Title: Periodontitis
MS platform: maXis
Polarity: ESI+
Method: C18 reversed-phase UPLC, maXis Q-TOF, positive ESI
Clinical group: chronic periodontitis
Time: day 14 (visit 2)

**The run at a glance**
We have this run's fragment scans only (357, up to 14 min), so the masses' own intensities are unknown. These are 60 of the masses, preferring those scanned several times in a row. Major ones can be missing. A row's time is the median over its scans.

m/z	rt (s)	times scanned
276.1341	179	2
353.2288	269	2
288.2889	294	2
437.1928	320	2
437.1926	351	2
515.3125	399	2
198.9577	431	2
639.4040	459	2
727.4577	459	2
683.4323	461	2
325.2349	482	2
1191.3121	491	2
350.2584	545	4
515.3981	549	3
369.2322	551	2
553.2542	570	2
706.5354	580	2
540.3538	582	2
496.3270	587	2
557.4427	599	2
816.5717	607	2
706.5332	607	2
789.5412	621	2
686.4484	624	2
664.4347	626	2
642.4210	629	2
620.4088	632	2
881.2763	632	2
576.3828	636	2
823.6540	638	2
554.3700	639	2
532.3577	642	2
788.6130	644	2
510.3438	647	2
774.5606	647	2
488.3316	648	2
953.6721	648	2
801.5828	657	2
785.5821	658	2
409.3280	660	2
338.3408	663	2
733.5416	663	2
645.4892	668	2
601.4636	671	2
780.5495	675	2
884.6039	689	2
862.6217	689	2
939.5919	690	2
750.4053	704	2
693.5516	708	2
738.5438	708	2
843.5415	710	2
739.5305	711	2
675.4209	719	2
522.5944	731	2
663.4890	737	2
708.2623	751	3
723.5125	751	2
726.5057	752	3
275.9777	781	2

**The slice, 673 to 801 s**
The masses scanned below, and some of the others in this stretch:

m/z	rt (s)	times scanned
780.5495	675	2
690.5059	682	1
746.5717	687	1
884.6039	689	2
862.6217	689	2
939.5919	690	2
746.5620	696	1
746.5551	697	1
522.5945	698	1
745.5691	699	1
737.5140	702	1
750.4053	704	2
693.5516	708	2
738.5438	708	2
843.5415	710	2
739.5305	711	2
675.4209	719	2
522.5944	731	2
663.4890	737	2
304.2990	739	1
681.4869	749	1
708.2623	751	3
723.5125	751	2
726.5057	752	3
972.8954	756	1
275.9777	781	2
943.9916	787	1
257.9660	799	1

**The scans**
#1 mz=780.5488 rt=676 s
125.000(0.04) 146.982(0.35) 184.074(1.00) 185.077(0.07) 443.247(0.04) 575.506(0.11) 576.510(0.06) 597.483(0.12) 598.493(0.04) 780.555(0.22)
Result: Best ion formula, uncertain: C42H80NNaO8P+. Class: Glycerophospholipids.
Peak assignments: m/z 780.555 precursor; m/z 146.982 C2H5NaO4P+

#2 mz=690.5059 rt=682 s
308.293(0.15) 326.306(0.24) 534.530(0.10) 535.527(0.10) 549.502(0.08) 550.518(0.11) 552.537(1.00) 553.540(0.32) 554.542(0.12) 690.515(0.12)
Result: Best ion formula, uncertain: C37H73NO8P+.
Peak assignments: m/z 690.515 precursor; m/z 552.537 C35H70NO3+; m/z 549.502 C32H70O4P+; m/z 326.306 C20H40NO2+; m/z 308.293 C20H38NO+

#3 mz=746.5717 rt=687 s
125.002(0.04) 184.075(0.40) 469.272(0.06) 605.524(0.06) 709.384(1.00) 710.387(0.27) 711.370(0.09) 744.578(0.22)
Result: Best ion formula, uncertain: C41H81NO8P+. Much of the strong signal is not assigned to this ion.

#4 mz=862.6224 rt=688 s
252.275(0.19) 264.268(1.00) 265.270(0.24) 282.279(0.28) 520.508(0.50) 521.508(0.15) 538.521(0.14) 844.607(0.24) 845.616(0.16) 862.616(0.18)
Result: C46H87NO13, [M+H]+: Hex2Cer 18:1;O2/16:0 or an isomer (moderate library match).
Peak assignments: m/z 862.616 precursor; m/z 538.521 C34H68NO3+; m/z 520.508 C34H66NO2+; m/z 282.279 C18H36NO+; m/z 264.268 C18H34N+

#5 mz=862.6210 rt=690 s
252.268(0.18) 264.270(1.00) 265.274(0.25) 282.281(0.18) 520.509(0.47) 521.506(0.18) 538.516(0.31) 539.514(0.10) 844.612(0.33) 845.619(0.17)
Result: Tentative: Hex2Cer 18:1;O2/16:0 (C46H87NO13, [M+H]+).
Peak assignments: m/z 844.612 C46H86NO12+; m/z 538.516 C34H68NO3+; m/z 520.509 C34H66NO2+; m/z 282.281 C18H36NO+; m/z 264.270 C18H34N+; m/z 252.268 C17H34N+

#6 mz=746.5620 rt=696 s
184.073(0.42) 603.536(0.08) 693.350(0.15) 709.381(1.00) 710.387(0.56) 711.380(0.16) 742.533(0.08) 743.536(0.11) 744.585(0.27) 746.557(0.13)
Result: Best ion formula, uncertain: C41H81NO8P+. Much of the strong signal is not assigned to this ion.

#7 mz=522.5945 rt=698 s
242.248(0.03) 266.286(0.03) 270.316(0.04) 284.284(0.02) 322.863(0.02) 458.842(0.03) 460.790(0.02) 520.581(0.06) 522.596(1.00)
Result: Best ion formula, uncertain: C36H76N+.

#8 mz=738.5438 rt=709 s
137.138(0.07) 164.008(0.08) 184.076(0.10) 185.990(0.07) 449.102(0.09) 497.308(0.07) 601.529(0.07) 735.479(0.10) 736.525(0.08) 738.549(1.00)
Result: Level 3: PC O-34:5 | C42H76NO7P | [M+H]+.
Peak assignments: m/z 738.549 precursor; m/z 497.308 C27H46O6P+; m/z 184.076 C12H10NO+

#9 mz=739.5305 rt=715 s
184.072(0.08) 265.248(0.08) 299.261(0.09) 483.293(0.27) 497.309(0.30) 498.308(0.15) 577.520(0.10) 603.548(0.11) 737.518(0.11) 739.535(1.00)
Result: Not annotated.

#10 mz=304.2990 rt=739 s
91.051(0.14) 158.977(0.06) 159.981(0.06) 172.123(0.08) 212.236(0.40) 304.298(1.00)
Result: The ion is C21H38N+. Class: Benzene and substituted derivatives.
Peak assignments: m/z 304.298 precursor; m/z 212.236 C14H30N+

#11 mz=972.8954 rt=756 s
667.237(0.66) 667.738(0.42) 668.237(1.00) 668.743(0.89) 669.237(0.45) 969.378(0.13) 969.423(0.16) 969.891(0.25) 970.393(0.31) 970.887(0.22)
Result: Best ion formula, uncertain: C62H118NO6+. Much of the strong signal is not assigned to this ion.

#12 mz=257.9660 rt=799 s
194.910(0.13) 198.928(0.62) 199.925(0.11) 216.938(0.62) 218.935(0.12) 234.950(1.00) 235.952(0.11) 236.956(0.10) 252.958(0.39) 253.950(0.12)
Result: Reads as inorganic or metal-containing ion.

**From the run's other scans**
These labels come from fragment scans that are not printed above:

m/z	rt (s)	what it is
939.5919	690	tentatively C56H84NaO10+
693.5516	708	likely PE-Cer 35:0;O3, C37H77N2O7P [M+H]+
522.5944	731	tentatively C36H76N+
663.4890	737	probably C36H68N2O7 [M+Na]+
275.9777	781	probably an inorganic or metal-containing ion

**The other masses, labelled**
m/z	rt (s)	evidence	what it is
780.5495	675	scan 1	tentatively C42H80NNaO8P+
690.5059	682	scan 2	tentatively C37H73NO8P+
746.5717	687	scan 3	tentatively C41H81NO8P+ (the spectrum may be mixed)
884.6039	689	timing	probably [M+Na]+ of the molecule that gives 862.6217 (tentatively Hex2Cer 18:1;O2/16:0 or an isomer)
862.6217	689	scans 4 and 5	tentatively Hex2Cer 18:1;O2/16:0 or an isomer, C46H87NO13 [M+H]+
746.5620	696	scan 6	tentatively C41H81NO8P+ (the spectrum may be mixed)
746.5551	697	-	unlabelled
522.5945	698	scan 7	tentatively C36H76N+
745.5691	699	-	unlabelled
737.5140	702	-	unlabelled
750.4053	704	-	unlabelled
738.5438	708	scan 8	PC O-34:5, C42H76NO7P [M+H]+
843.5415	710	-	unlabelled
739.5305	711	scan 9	unlabelled
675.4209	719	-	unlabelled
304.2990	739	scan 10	C21H38N+
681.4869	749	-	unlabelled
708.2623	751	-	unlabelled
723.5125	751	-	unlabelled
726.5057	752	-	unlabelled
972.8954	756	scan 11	tentatively C62H118NO6+ (the spectrum may be mixed)
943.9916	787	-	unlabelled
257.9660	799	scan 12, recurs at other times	probably an inorganic or metal-containing ion (perhaps background, or a peak's tail)

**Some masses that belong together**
- At 689 s, 2 masses probably come from one molecule, tentatively Hex2Cer 18:1;O2/16:0 or an isomer (C46H87NO13): 862.6217 [M+H]+ and 884.6039 [M+Na]+.